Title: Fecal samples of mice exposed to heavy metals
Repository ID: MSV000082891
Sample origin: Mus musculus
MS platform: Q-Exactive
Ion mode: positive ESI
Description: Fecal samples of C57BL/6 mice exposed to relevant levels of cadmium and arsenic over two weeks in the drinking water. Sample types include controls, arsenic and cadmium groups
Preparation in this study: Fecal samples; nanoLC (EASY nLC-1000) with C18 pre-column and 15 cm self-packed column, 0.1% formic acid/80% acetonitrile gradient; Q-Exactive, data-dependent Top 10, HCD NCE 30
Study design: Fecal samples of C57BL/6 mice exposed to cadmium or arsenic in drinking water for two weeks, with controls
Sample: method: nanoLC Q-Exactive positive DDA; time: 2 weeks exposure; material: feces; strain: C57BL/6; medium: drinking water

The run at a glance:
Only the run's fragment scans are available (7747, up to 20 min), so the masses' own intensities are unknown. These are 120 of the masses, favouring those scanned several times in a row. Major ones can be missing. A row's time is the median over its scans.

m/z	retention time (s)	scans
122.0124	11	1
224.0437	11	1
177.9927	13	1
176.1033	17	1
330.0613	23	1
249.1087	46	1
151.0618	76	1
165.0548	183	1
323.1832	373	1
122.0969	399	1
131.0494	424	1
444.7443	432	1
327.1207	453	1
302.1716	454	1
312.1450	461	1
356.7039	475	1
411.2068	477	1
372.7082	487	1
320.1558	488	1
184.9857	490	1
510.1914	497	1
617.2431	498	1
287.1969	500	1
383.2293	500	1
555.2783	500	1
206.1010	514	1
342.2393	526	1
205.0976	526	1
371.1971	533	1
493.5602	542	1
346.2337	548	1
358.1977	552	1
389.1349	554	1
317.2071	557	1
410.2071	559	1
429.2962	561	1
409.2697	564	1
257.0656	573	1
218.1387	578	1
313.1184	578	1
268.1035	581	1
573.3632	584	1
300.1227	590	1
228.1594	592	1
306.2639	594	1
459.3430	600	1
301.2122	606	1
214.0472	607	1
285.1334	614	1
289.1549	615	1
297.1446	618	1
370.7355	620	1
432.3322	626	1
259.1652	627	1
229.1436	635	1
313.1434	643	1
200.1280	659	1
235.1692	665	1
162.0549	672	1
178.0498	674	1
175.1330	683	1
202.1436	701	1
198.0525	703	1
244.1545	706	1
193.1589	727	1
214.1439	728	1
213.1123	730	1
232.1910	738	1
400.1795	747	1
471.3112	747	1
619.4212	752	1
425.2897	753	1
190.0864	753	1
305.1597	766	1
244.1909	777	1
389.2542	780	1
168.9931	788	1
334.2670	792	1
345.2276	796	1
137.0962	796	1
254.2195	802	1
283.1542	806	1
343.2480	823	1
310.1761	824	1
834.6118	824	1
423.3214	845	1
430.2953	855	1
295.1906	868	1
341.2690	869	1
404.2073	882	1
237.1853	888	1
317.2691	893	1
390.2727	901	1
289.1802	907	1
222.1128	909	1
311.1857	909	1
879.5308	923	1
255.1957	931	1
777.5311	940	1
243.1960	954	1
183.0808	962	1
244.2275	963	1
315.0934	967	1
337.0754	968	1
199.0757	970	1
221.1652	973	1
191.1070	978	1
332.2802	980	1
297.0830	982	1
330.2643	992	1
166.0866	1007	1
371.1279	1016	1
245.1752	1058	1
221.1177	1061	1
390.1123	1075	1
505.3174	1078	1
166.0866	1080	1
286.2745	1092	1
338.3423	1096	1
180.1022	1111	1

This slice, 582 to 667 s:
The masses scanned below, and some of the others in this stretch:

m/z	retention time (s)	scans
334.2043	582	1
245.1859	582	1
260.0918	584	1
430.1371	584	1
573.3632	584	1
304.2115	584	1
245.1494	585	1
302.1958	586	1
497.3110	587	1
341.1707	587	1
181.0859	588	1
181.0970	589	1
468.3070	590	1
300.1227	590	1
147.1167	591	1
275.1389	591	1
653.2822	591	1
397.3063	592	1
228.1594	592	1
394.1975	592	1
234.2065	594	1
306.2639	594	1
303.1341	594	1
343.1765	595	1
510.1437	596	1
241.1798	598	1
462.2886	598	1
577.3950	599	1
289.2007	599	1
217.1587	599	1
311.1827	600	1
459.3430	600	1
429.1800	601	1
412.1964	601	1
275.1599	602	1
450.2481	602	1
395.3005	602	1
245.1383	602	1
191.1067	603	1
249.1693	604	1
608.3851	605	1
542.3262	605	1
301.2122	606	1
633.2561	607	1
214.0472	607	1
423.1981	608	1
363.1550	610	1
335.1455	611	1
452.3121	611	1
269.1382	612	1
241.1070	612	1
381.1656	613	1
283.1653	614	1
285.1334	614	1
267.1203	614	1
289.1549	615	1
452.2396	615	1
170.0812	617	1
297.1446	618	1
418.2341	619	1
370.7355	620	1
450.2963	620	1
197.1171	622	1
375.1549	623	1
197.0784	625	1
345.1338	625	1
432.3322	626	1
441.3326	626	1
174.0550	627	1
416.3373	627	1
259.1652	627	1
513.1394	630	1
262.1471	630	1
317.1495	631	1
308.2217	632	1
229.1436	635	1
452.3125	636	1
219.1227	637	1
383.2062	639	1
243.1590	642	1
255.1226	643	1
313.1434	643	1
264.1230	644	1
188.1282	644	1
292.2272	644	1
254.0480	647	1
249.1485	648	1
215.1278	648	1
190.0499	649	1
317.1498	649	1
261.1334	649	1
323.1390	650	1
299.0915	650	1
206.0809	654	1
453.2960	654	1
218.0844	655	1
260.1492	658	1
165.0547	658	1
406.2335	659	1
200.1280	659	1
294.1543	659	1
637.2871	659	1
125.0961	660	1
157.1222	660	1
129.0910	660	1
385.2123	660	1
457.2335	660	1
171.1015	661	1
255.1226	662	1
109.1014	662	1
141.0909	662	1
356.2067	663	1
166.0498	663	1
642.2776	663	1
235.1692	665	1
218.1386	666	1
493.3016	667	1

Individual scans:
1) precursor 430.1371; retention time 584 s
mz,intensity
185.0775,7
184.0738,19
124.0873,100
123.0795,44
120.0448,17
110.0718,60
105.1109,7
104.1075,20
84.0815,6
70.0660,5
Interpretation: Low-mass fragments fit 124.0873 C6H10N3+, 110.0718 C5H8N3+, 104.1075 C5H14NO+, 84.0815 C5H10N+. Often a marker: 110.0718 (histidine immonium), 104.1075 (choline); isomers are possible.

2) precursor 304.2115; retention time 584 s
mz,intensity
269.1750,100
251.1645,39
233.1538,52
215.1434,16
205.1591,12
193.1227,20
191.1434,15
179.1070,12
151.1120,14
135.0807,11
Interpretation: C15H30NO5+; most likely C15H26O5 as [M+NH4]+. No structure assigned.
Annotated peaks: 269.1750 = C15H25O4+ loss of H2O + NH3; 251.1645 = C15H23O3+ loss of 2 H2O + NH3; 233.1538 = C15H21O2+; 215.1434 = C15H19O+; 205.1591 = C14H21O+; 193.1227 = C12H17O2+; 191.1434 = C13H19O+; 151.1120 = C10H15O+; 135.0807 = C9H11O+

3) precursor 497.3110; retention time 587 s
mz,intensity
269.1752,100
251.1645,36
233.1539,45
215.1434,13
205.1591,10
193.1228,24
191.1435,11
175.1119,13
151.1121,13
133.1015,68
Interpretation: Tentative composition C27H45O8+.
Annotated peaks: 269.1752 = C15H25O4+; 251.1645 = C15H23O3+; 233.1539 = C15H21O2+; 215.1434 = C15H19O+; 205.1591 = C14H21O+; 193.1228 = C12H17O2+; 191.1435 = C13H19O+; 175.1119 = C12H15O+; 151.1121 = C10H15O+; 133.1015 = C10H13+

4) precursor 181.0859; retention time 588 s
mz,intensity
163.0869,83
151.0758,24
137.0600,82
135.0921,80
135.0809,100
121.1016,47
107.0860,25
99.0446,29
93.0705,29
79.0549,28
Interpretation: C10H13O3+; most likely C10H12O3 as [M+H]+. No structure assigned.
Annotated peaks: 151.0758 = C9H11O2+ loss of CH2O; 137.0600 = C8H9O2+ loss of C2H4O; 135.0809 = C9H11O+ loss of CH2O2; 107.0860 = C8H11+ loss of C2H2O3; 99.0446 = C5H7O2+ loss of C5H6O; 93.0705 = C7H9+ loss of C3H4O3; 79.0549 = C6H7+ loss of C4H6O3
Chance of each structure for C10H12O3 [M+H]+: Coniferyl alcohol, COc1cc(C=CCO)ccc1O 0.17; Anisyl acetate, COc1ccc(COC(C)=O)cc1 0.05; furan-2-ylmethyl 3-methylbut-2-enoate, CC(C)=CC(=O)OCc1ccco1 0.03; none of these 0.75

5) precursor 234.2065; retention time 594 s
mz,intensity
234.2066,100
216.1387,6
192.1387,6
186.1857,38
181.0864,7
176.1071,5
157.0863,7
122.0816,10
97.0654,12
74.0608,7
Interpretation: The ion is C12H28NO3+.
Annotated peaks: 234.2066 = precursor; 186.1857 = C11H24NO+ loss of CH4O2; 122.0816 = C4H12NO3+ loss of C8H16; 97.0654 = C6H9O+; 74.0608 = C3H8NO+ loss of C9H20O2
Chance of each structure for C12H24O3 [M+NH4]+: 3-hydroxylauric acid, CCCCCCCCCC(O)CC(=O)O 0.07; 5-hydroxydodecanoic acid, CCCCCCCC(O)CCCC(=O)O 0.05; 6-hydroxydodecanoic acid, CCCCCCC(O)CCCCC(=O)O 0.03; none of these 0.85

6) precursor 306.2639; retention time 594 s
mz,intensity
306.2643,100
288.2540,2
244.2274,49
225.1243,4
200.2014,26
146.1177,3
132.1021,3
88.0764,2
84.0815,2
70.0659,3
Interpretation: The ion is C16H36NO4+.
Annotated peaks: 306.2643 = precursor; 288.2540 = C16H34NO3+ loss of H2O; 244.2274 = C14H30NO2+ loss of C2H6O2; 200.2014 = C12H26NO+ loss of C4H10O3; 146.1177 = C7H16NO2+ loss of C9H20O2; 132.1021 = C6H14NO2+ loss of C10H22O2; 88.0764 = C4H10NO+; 70.0659 = C4H8N+

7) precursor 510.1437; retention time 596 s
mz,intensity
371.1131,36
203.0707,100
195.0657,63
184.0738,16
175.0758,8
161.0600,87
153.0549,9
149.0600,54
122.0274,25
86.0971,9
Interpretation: C23H28NO10S+; most likely C23H27NO10S as [M+H]+. No structure assigned.
Annotated peaks: 371.1131 = C20H19O7+ loss of C3H9NO3S; 203.0707 = C12H11O3+; 195.0657 = C10H11O4+; 175.0758 = C11H11O2+; 161.0600 = C10H9O2+; 153.0549 = C8H9O3+; 149.0600 = C9H9O2+; 122.0274 = C3H8NO2S+; 86.0971 = C5H12N+

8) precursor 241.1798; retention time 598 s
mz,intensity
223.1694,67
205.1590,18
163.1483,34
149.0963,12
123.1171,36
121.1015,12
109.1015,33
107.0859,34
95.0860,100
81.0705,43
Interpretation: Level 3: related to FA 18:2;O, with -C4H8 (-56.0626 Da). So [M+H]+ of C14H24O3. The scaffold is a hypothesis.
Annotated peaks: 223.1694 = C14H23O2+ loss of H2O; 205.1590 = C14H21O+ loss of 2 H2O; 163.1483 = C12H19+ loss of C2H6O3; 123.1171 = C9H15+ loss of C5H10O3; 121.1015 = C9H13+ loss of C5H12O3; 109.1015 = C8H13+ loss of C6H12O3; 107.0859 = C8H11+ loss of C6H14O3; 95.0860 = C7H11+ loss of C7H14O3; 81.0705 = C6H9+ loss of C8H16O3

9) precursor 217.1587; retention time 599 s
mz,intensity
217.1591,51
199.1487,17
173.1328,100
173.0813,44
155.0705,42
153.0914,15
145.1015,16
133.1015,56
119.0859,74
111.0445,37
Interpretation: The ion is C15H21O+.
Annotated peaks: 217.1591 = precursor; 199.1487 = C15H19+ loss of H2O; 173.1328 = C13H17+ loss of C2H4O; 145.1015 = C11H13+ loss of C4H8O; 133.1015 = C10H13+ loss of C5H8O; 119.0859 = C9H11+ loss of C6H10O

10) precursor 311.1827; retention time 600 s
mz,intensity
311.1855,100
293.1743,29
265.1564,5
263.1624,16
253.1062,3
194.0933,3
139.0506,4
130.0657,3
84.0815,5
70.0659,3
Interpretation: Low-mass fragments fit 84.0815 C5H10N+, 70.0659 C4H8N+. Often a marker: 84.0815 (lysine or pipecolate immonium); isomers are possible.

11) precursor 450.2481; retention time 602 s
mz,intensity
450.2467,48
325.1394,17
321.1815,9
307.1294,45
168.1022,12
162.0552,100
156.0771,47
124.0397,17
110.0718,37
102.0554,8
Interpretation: Low-mass fragments fit 156.0771 C6H10N3O2+, 110.0718 C5H8N3+, 102.0554 C4H8NO2+. Often a marker: 110.0718 (histidine immonium); isomers are possible.

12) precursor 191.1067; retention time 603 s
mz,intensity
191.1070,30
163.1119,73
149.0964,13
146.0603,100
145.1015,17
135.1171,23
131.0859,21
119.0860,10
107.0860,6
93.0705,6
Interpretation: The ion is C12H15O2+.
Annotated peaks: 191.1070 = precursor; 163.1119 = C11H15O+ loss of CO; 149.0964 = C10H13O+ loss of C2H2O; 145.1015 = C11H13+ loss of CH2O2; 135.1171 = C10H15+ loss of C2O2; 131.0859 = C10H11+ loss of C2H4O2; 119.0860 = C9H11+ loss of C3H4O2; 107.0860 = C8H11+ loss of C4H4O2; 93.0705 = C7H9+ loss of C5H6O2

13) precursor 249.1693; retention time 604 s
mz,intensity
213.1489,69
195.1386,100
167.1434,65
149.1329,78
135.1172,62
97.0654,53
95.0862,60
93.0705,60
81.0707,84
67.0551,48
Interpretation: C12H25O5+; most likely C12H24O5 as [M+H]+. No structure assigned.
Annotated peaks: 213.1489 = C12H21O3+ loss of 2 H2O; 195.1386 = C12H19O2+ loss of 3 H2O; 167.1434 = C11H19O+; 149.1329 = C11H17+; 135.1172 = C10H15+; 97.0654 = C6H9O+; 95.0862 = C7H11+; 93.0705 = C7H9+; 81.0707 = C6H9+; 67.0551 = C5H7+
Chance of each structure for C12H24O5 [M+H]+: O=C(O)CCCCCCCCC(O)C(O)CO (in silico) 0.09; O=C(O)CCCCCCCC(O)C(O)CCO (in silico) 0.03; none of these 0.88

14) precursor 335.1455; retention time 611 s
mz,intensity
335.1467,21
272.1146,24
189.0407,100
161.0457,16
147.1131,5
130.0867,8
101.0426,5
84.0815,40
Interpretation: [M+H]+ of C14H26N2O3S2, probably Lipoyllysine, NC(CCCCNC(=O)CCCCC1CCSS1)C(=O)O. Class: Dithiolanes.
Annotated peaks: 335.1467 = precursor; 272.1146 = C13H22NOS2+ loss of CH5NO2; 189.0407 = C8H13OS2+ loss of C6H14N2O2; 161.0457 = C7H13S2+ loss of C7H14N2O3; 147.1131 = C6H15N2O2+ loss of C8H12OS2; 130.0867 = C6H12NO2+; 101.0426 = C5H9S+; 84.0815 = C5H10N+
Chance of each structure for C14H26N2O3S2 [M+H]+: Lipoyllysine, NC(CCCCNC(=O)CCCCC1CCSS1)C(=O)O 0.72; 6-amino-2-[5-(dithiolan-3-yl)pentanoylamino]hexanoic acid, NCCCCC(NC(=O)CCCCC1CCSS1)C(=O)O 0.04; none of these 0.24

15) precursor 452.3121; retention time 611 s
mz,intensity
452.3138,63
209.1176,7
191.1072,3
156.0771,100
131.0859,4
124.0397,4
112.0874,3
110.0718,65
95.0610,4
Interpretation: Tentative composition C24H42N3O5+. This scan alone may not settle the call.
Annotated peaks: 452.3138 = precursor; 209.1176 = C12H17O3+; 156.0771 = C6H10N3O2+; 131.0859 = C10H11+; 124.0397 = C6H6NO2+; 110.0718 = C5H8N3+

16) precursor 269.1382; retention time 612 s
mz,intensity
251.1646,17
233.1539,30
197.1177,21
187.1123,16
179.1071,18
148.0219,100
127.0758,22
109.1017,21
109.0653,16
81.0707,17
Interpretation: The ion is C14H21O5+. This scan alone may not settle the call.
Annotated peaks: 197.1177 = C11H17O3+ loss of C3H4O2; 187.1123 = C13H15O+; 179.1071 = C11H15O2+ loss of C3H6O3; 127.0758 = C7H11O2+ loss of C7H10O3; 109.1017 = C8H13+ loss of C6H8O5; 109.0653 = C7H9O+ loss of C7H12O4; 81.0707 = C6H9+ loss of C8H12O5

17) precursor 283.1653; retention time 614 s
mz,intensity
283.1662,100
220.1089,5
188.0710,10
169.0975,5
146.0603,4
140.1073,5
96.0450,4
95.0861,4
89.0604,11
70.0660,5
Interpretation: Tentative composition C14H23N2O4+. This ion alone may not settle the call.
Annotated peaks: 283.1662 = precursor; 188.0710 = C11H10NO2+; 169.0975 = C8H13N2O2+ loss of C6H10O2; 146.0603 = C9H8NO+; 140.1073 = C8H14NO+ loss of C6H9NO3; 96.0450 = C5H6NO+ loss of C9H17NO3; 95.0861 = C7H11+ loss of C7H12N2O4; 70.0660 = C4H8N+

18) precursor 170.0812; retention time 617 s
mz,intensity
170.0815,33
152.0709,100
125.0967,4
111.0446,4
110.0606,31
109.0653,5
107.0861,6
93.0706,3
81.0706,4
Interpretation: C8H12NO3+; most likely C8H11NO3 as [M+H]+. No structure assigned.
Annotated peaks: 170.0815 = precursor; 152.0709 = C8H10NO2+ loss of H2O; 110.0606 = C6H8NO+ loss of C2H4O2; 109.0653 = C7H9O+ loss of CH3NO2

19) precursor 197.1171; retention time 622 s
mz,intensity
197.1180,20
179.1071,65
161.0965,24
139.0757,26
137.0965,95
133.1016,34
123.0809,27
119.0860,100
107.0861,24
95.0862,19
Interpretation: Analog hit: 5-(6-Methyl-6-hydroxyheptyl)furan-2(5H)-one | CC(C)(O)CCCCCC1C=CC(=O)O1 | [M+H-H2O]+ | delta +1.9793 | +O -CH2. That gives C11H17O3+. The formula is firmer than the structure.
Annotated peaks: 197.1180 = precursor; 179.1071 = C11H15O2+ loss of H2O; 161.0965 = C11H13O+ loss of 2 H2O; 139.0757 = C8H11O2+ loss of C3H6O; 137.0965 = C9H13O+ loss of C2H4O2; 133.1016 = C10H13+ loss of CH2O2 + H2O; 123.0809 = C8H11O+ loss of C3H6O2; 119.0860 = C9H11+ loss of C2H6O3; 107.0861 = C8H11+ loss of C3H6O3; 95.0862 = C7H11+ loss of C4H6O3

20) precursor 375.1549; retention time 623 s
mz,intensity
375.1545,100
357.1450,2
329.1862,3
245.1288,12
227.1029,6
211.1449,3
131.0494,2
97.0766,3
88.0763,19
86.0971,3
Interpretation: Losses from the precursor: H2O to 357.1450. Formula candidates: C19H23N2O6+ 0.72. If right, neutral C19H22N2O6, [M+H]+. Under C19H23N2O6+: peaks explained: 357.1450 C19H21N2O5+, 245.1288 C14H17N2O2+, 227.1029 C10H15N2O4+, 211.1449 C11H19N2O2+, 131.0494 C9H7O+, 97.0766 C5H9N2+, 88.0763 C4H10NO+, 86.0971 C5H12N+.

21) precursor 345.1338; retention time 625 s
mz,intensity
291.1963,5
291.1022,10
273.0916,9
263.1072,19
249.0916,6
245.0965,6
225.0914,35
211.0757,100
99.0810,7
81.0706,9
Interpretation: C19H21O6+; most likely C19H20O6 as [M+H]+. No structure assigned.
Annotated peaks: 291.1022 = C19H15O3+ loss of 3 H2O; 273.0916 = C19H13O2+; 263.1072 = C18H15O2+; 249.0916 = C17H13O2+; 245.0965 = C18H13O+; 225.0914 = C15H13O2+ loss of C4H8O4; 211.0757 = C14H11O2+ loss of C5H10O4; 99.0810 = C6H11O+; 81.0706 = C6H9+
Chance of each structure for C19H20O6 [M+H]+: carpinontriol B, O=C1CCc2ccc(O)c(c2)-c2cc(ccc2O)CC(O)C(O)C1O 0.09; O=C1CC(O)Cc2ccc(O)c(c2)-c2cc(ccc2O)CC(O)C1O 0.05; Carpinontriol A, O=C1CC(O)C(O)Cc2ccc(O)c(c2)-c2cc(ccc2O)CC1O 0.04; none of these 0.82

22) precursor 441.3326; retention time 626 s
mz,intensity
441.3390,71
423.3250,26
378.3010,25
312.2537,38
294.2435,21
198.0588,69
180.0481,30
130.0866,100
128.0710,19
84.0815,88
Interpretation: Low-mass fragments fit 84.0815 C5H10N+. Often a marker: 84.0815 (lysine or pipecolate immonium); isomers are possible.

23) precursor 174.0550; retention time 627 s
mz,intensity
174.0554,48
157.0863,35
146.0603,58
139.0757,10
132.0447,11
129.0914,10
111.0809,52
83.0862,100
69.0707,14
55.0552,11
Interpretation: Tentative composition C10H8NO2+. This spectrum alone may not be enough to confirm it. Some main peaks are unassigned, so the spectrum may be mixed.

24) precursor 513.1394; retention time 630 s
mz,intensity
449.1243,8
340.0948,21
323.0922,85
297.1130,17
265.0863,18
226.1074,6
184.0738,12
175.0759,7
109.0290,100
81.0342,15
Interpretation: Tentative composition C26H25O11+.
Annotated peaks: 449.1243 = C25H21O8+ loss of CH2O2 + H2O; 340.0948 = C19H16O6+•; 323.0922 = C19H15O5+ loss of C7H10O6; 297.1130 = C18H17O4+; 265.0863 = C17H13O3+; 175.0759 = C11H11O2+; 109.0290 = C6H5O2+; 81.0342 = C5H5O+

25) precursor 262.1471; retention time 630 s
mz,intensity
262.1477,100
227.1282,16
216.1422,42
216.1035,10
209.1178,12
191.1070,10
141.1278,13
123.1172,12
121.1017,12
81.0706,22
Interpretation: Tentative composition C12H24NO3S+.
Annotated peaks: 262.1477 = precursor; 216.1422 = C11H22NOS+ loss of CH2O2; 141.1278 = C9H17O+ loss of C3H7NO2S; 123.1172 = C9H15+ loss of C3H9NO3S; 121.1017 = C9H13+; 81.0706 = C6H9+ loss of C6H15NO3S

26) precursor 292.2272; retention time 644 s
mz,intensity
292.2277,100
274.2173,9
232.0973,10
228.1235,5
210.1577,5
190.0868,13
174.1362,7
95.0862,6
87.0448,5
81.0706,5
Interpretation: The ion is C18H30NO2+.

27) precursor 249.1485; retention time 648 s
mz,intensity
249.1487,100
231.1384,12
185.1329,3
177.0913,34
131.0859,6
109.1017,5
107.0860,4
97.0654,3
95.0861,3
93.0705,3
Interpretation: The ion is C15H21O3+.
Annotated peaks: 249.1487 = precursor; 231.1384 = C15H19O2+ loss of H2O; 185.1329 = C14H17+ loss of CH2O2 + H2O; 177.0913 = C11H13O2+ loss of C4H8O; 131.0859 = C10H11+ loss of C5H10O3; 109.1017 = C8H13+ loss of C7H8O3; 107.0860 = C8H11+ loss of C7H10O3; 97.0654 = C6H9O+ loss of C9H12O2; 95.0861 = C7H11+ loss of C8H10O3; 93.0705 = C7H9+ loss of C8H12O3

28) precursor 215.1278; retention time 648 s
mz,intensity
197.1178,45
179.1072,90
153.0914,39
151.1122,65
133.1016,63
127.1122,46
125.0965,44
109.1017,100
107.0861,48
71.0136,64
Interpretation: The ion is C11H19O4+.
Annotated peaks: 197.1178 = C11H17O3+ loss of H2O; 179.1072 = C11H15O2+ loss of 2 H2O; 153.0914 = C9H13O2+ loss of C2H6O2; 151.1122 = C10H15O+ loss of CH2O2 + H2O; 133.1016 = C10H13+; 127.1122 = C8H15O+ loss of C3H4O3; 125.0965 = C8H13O+ loss of C3H6O3; 109.1017 = C8H13+ loss of C3H6O4; 107.0861 = C8H11+ loss of C3H8O4; 71.0136 = C3H3O2+ loss of C8H16O2

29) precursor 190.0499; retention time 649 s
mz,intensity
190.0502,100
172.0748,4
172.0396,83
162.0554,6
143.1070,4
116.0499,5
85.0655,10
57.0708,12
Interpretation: C10H8NO3+; most likely C10H7NO3 as [M+H]+. No structure assigned.
Annotated peaks: 190.0502 = precursor; 172.0396 = C10H6NO2+ loss of H2O; 162.0554 = C9H8NO2+ loss of CO; 116.0499 = C8H6N+ loss of C2H2O3

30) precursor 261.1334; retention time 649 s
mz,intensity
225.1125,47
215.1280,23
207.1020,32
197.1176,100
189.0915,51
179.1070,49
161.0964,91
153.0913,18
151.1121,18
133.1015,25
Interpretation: C12H21O6+; most likely C12H20O6 as [M+H]+. No structure assigned.
Annotated peaks: 225.1125 = C12H17O4+ loss of 2 H2O; 215.1280 = C11H19O4+ loss of CH2O2; 207.1020 = C12H15O3+ loss of 3 H2O; 197.1176 = C11H17O3+ loss of CH2O2 + H2O; 189.0915 = C12H13O2+; 179.1070 = C11H15O2+; 161.0964 = C11H13O+; 153.0913 = C9H13O2+ loss of C3H8O4; 151.1121 = C10H15O+ loss of C2H6O5; 133.1015 = C10H13+
Chance of each structure for C12H20O6 [M+H]+: O=C(O)CCCCCCCC(=O)CC(O)C(=O)O (in silico) 0.07; 8-[(2S,4S)-2,4-dihydroxy-3-oxooxolan-2-yl]octanoic acid, O=C(O)CCCCCCCC1(O)OCC(O)C1=O 0.04; none of these 0.89

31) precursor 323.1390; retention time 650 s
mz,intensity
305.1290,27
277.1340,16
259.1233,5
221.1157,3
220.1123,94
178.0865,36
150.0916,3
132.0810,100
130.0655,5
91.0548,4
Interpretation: C19H19N2O3+; most likely C19H18N2O3 as [M+H]+. No structure assigned.
Annotated peaks: 305.1290 = C19H17N2O2+ loss of H2O; 277.1340 = C18H17N2O+ loss of CH2O2; 259.1233 = C18H15N2+ loss of CH2O2 + H2O; 220.1123 = C16H14N+ loss of C3H5NO3; 178.0865 = C10H12NO2+ loss of C9H7NO; 132.0810 = C9H10N+ loss of C10H9NO3; 130.0655 = C9H8N+ loss of C10H11NO3; 91.0548 = C7H7+
Chance of each structure for C19H18N2O3 [M+H]+: O=C(CNC(Cc1ccccc1)C(=O)O)c1c[nH]c2ccccc12 (in silico) 0.19; none of these 0.81

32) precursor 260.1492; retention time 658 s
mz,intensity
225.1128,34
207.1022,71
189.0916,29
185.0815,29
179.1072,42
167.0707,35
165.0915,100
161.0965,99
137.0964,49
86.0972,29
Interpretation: The ion is C12H22NO5+.
Annotated peaks: 225.1128 = C12H17O4+ loss of H2O + NH3; 207.1022 = C12H15O3+ loss of 2 H2O + NH3; 189.0916 = C12H13O2+; 185.0815 = C9H13O4+ loss of C3H9NO; 179.1072 = C11H15O2+; 167.0707 = C9H11O3+; 165.0915 = C10H13O2+; 161.0965 = C11H13O+; 137.0964 = C9H13O+ loss of C3H9NO4

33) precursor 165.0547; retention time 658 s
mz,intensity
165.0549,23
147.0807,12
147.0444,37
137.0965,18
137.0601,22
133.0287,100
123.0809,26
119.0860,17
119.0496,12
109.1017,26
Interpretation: Tentative composition C9H9O3+.
Annotated peaks: 165.0549 = precursor; 147.0444 = C9H7O2+ loss of H2O; 137.0601 = C8H9O2+ loss of CO; 133.0287 = C8H5O2+ loss of CH4O; 119.0496 = C8H7O+ loss of CH2O2

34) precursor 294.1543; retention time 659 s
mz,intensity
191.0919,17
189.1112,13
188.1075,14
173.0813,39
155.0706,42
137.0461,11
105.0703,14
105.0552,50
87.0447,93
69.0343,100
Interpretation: [M+NH4]+ of C12H20O7; a weak lead is 3R-[3R-(3R-Hydroxybutyryloxy)-butyryloxy)buteric acid, CC(O)CC(=O)OC(C)CC(=O)OC(C)CC(=O)O or something close to it.
Annotated peaks: 191.0919 = C8H15O5+ loss of C4H9NO2; 173.0813 = C8H13O4+ loss of C4H11NO3; 155.0706 = C8H11O3+; 105.0703 = C8H9+; 105.0552 = C4H9O3+ loss of C8H15NO4; 87.0447 = C4H7O2+; 69.0343 = C4H5O+
Chance of each structure for C12H20O7 [M+NH4]+: 3R-[3R-(3R-Hydroxybutyryloxy)-butyryloxy)buteric acid, CC(O)CC(=O)OC(C)CC(=O)OC(C)CC(=O)O 0.38; 2-[3-(4-hydroxybutanoyloxy)butanoyloxy]butanoic acid, CCC(OC(=O)CC(C)OC(=O)CCCO)C(=O)O 0.06; none of these 0.56

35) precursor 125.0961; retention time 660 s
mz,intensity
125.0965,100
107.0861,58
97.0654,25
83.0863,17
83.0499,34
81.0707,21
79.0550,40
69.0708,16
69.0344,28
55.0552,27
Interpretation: The ion is C8H13O+.
Annotated peaks: 125.0965 = precursor; 107.0861 = C8H11+ loss of H2O; 97.0654 = C6H9O+ loss of C2H4; 83.0863 = C6H11+ loss of C2H2O; 83.0499 = C5H7O+ loss of C3H6; 81.0707 = C6H9+ loss of C2H4O; 79.0550 = C6H7+ loss of C2H6O; 69.0708 = C5H9+ loss of C3H4O; 69.0344 = C4H5O+ loss of C4H8; 55.0552 = C4H7+ loss of C4H6O

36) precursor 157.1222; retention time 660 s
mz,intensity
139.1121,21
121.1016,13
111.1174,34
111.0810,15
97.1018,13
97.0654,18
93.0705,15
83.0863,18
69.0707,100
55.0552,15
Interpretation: C9H17O2+; most likely C9H16O2 as [M+H]+. No structure assigned. Class: Lactones.
Annotated peaks: 139.1121 = C9H15O+ loss of H2O; 121.1016 = C9H13+ loss of 2 H2O; 111.1174 = C8H15+ loss of CH2O2; 111.0810 = C7H11O+ loss of C2H6O; 97.1018 = C7H13+ loss of C2H4O2; 97.0654 = C6H9O+ loss of C3H8O; 93.0705 = C7H9+; 83.0863 = C6H11+ loss of C3H6O2; 69.0707 = C5H9+ loss of C4H8O2; 55.0552 = C4H7+ loss of C5H10O2
Chance of each structure for C9H16O2 [M+H]+: Delta-nonalactone, CCCCC1CCCC(=O)O1 0.05; 5-butan-2-yl-3-methyloxolan-2-one, CCC(C)C1CC(C)C(=O)O1 0.04; 3-methyl-6-propyloxan-2-one, CCCC1CCC(C)C(=O)O1 0.04; 7-ethyl-3-methyloxepan-2-one, CCC1CCCC(C)C(=O)O1 0.04; none of these 0.83

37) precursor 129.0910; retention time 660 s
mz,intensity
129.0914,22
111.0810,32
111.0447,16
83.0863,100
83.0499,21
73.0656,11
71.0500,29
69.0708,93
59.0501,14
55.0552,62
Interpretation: C7H13O2+; most likely C7H12O2 as [M+H]+. No structure assigned.
Annotated peaks: 129.0914 = precursor; 111.0810 = C7H11O+ loss of H2O; 83.0863 = C6H11+ loss of CH2O2; 83.0499 = C5H7O+ loss of C2H6O; 73.0656 = C4H9O+ loss of C3H4O; 71.0500 = C4H7O+ loss of C3H6O; 69.0708 = C5H9+ loss of C2H4O2; 59.0501 = C3H7O+ loss of C4H6O; 55.0552 = C4H7+ loss of C3H6O2

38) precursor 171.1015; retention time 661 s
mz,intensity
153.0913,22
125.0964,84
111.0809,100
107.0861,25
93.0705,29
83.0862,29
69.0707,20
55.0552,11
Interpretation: The ion is C9H15O3+.
Annotated peaks: 153.0913 = C9H13O2+ loss of H2O; 125.0964 = C8H13O+ loss of CH2O2; 111.0809 = C7H11O+ loss of C2H4O2; 107.0861 = C8H11+ loss of CH2O2 + H2O; 93.0705 = C7H9+ loss of C2H6O3; 83.0862 = C6H11+ loss of C3H4O3; 69.0707 = C5H9+ loss of C4H6O3; 55.0552 = C4H7+ loss of C5H8O3

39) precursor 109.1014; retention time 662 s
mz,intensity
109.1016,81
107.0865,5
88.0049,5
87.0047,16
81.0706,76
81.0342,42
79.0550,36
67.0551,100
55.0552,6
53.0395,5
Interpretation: The ion is C8H13+.
Annotated peaks: 109.1016 = precursor; 81.0706 = C6H9+ loss of C2H4; 79.0550 = C6H7+ loss of C2H6; 67.0551 = C5H7+ loss of C3H6; 55.0552 = C4H7+ loss of C4H6; 53.0395 = C4H5+ loss of C4H8

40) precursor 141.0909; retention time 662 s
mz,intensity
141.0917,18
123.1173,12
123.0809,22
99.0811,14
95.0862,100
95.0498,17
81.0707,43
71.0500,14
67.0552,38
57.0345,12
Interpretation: C8H13O2+; most likely C8H12O2 as [M+H]+. No structure assigned.
Annotated peaks: 141.0917 = precursor; 123.0809 = C8H11O+ loss of H2O; 99.0811 = C6H11O+ loss of C2H2O; 95.0862 = C7H11+ loss of CH2O2; 95.0498 = C6H7O+ loss of C2H6O; 81.0707 = C6H9+ loss of C2H4O2; 71.0500 = C4H7O+ loss of C4H6O; 67.0552 = C5H7+ loss of C3H6O2; 57.0345 = C3H5O+ loss of C5H8O

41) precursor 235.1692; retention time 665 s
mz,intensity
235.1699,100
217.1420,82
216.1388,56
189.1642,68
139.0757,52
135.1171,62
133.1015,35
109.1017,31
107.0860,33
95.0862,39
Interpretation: C15H23O2+; most likely C15H22O2 as [M+H]+. No structure assigned.
Annotated peaks: 235.1699 = precursor; 189.1642 = C14H21+ loss of CH2O2; 139.0757 = C8H11O2+ loss of C7H12; 135.1171 = C10H15+ loss of C5H8O2; 133.1015 = C10H13+ loss of C5H10O2; 109.1017 = C8H13+ loss of C7H10O2; 107.0860 = C8H11+ loss of C7H12O2; 95.0862 = C7H11+ loss of C8H12O2

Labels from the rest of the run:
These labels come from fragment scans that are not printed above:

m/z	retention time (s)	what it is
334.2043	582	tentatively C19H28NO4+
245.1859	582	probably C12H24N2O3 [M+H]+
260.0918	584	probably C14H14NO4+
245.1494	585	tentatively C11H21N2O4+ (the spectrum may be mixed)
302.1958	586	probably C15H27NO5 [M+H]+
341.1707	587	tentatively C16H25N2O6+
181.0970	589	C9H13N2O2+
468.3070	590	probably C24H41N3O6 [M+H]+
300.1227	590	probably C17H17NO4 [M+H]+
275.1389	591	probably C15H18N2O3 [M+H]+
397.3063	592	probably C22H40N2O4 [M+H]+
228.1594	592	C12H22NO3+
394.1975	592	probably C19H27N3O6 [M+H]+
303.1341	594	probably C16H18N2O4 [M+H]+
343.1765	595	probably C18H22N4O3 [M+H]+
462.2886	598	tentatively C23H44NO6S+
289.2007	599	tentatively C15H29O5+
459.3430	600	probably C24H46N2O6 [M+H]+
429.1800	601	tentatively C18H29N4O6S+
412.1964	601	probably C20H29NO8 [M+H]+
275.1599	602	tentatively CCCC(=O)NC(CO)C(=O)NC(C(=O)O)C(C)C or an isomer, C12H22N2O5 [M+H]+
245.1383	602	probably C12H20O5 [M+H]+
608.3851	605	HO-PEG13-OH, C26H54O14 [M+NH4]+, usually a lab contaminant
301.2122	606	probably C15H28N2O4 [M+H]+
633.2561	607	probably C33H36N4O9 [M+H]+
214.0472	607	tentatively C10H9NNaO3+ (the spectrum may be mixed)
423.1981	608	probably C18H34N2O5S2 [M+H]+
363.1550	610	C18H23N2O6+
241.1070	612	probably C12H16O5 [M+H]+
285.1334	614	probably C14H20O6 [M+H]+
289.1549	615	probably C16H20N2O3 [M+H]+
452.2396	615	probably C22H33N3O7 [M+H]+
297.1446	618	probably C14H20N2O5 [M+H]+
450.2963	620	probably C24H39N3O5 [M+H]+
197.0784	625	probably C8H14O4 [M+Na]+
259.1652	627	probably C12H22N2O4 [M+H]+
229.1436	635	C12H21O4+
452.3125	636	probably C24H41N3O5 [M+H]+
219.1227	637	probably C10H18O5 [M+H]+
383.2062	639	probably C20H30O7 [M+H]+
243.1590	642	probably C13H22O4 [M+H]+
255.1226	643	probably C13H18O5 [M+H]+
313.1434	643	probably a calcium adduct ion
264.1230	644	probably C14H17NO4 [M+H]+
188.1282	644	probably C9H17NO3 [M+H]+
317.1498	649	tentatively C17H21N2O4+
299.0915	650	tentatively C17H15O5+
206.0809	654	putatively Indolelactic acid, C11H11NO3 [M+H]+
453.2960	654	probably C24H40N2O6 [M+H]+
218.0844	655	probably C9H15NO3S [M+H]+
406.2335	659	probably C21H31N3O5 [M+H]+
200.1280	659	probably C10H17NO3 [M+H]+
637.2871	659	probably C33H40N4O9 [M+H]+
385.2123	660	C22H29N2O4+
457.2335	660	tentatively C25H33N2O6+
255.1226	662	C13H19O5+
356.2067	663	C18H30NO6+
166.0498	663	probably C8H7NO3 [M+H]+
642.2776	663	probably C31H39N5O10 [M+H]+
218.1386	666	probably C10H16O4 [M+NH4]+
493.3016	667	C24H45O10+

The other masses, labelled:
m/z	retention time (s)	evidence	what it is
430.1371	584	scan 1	not assigned
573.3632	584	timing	probably [2M+H]+ of the molecule that gives 304.2115 (C15H26O5)
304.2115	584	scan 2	probably C15H26O5 [M+NH4]+
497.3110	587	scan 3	tentatively C27H45O8+
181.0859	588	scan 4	probably C10H12O3 [M+H]+
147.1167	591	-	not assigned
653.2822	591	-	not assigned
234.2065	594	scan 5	C12H28NO3+
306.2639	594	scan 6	C16H36NO4+
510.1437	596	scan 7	probably C23H27NO10S [M+H]+
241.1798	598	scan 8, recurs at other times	probably C14H24O3 [M+H]+ (perhaps background, or a peak's tail)
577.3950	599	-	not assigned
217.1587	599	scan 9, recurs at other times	C15H21O+ (perhaps background, or a peak's tail)
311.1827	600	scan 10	not assigned
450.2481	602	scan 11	not assigned
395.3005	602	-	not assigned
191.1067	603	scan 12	C12H15O2+
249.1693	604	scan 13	probably C12H24O5 [M+H]+
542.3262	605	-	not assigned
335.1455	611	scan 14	likely Lipoyllysine, C14H26N2O3S2 [M+H]+
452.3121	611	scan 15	tentatively C24H42N3O5+
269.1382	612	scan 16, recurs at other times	probably C14H21O5+ (perhaps background, or a peak's tail)
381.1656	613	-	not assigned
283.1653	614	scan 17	tentatively C14H23N2O4+
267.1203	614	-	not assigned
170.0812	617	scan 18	probably C8H11NO3 [M+H]+
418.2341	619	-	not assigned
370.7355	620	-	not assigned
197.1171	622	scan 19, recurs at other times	C11H17O3+ (perhaps background, or a peak's tail)
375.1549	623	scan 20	not assigned
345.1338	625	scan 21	probably C19H20O6 [M+H]+
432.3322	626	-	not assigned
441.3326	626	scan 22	not assigned
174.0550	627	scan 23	tentatively C10H8NO2+ (the spectrum may be mixed)
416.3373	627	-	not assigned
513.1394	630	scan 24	tentatively C26H25O11+
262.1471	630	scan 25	tentatively C12H24NO3S+
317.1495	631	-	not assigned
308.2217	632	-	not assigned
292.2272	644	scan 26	probably C18H30NO2+
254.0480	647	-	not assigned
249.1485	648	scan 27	C15H21O3+
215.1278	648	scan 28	C11H19O4+
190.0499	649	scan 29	probably C10H7NO3 [M+H]+
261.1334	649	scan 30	probably C12H20O6 [M+H]+
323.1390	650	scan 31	probably C19H18N2O3 [M+H]+
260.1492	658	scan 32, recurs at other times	C12H22NO5+ (perhaps background, or a peak's tail)
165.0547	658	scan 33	tentatively C9H9O3+
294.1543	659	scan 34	tentatively 3R-[3R-(3R-Hydroxybutyryloxy)-butyryloxy)buteric acid or an isomer, C12H20O7 [M+NH4]+
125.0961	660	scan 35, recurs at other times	C8H13O+ (perhaps background, or a peak's tail)
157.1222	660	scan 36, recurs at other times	probably C9H16O2 [M+H]+ (perhaps background, or a peak's tail)
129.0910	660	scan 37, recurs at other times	probably C7H12O2 [M+H]+ (perhaps background, or a peak's tail)
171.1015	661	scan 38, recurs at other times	C9H15O3+ (perhaps background, or a peak's tail)
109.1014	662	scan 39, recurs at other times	C8H13+ (perhaps background, or a peak's tail)
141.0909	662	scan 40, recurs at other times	probably C8H12O2 [M+H]+ (perhaps background, or a peak's tail)
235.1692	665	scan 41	probably C15H22O2 [M+H]+

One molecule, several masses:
- At 584 s, 2 masses probably come from one molecule, C15H26O5: 304.2115 [M+NH4]+ and 573.3632 [2M+H]+.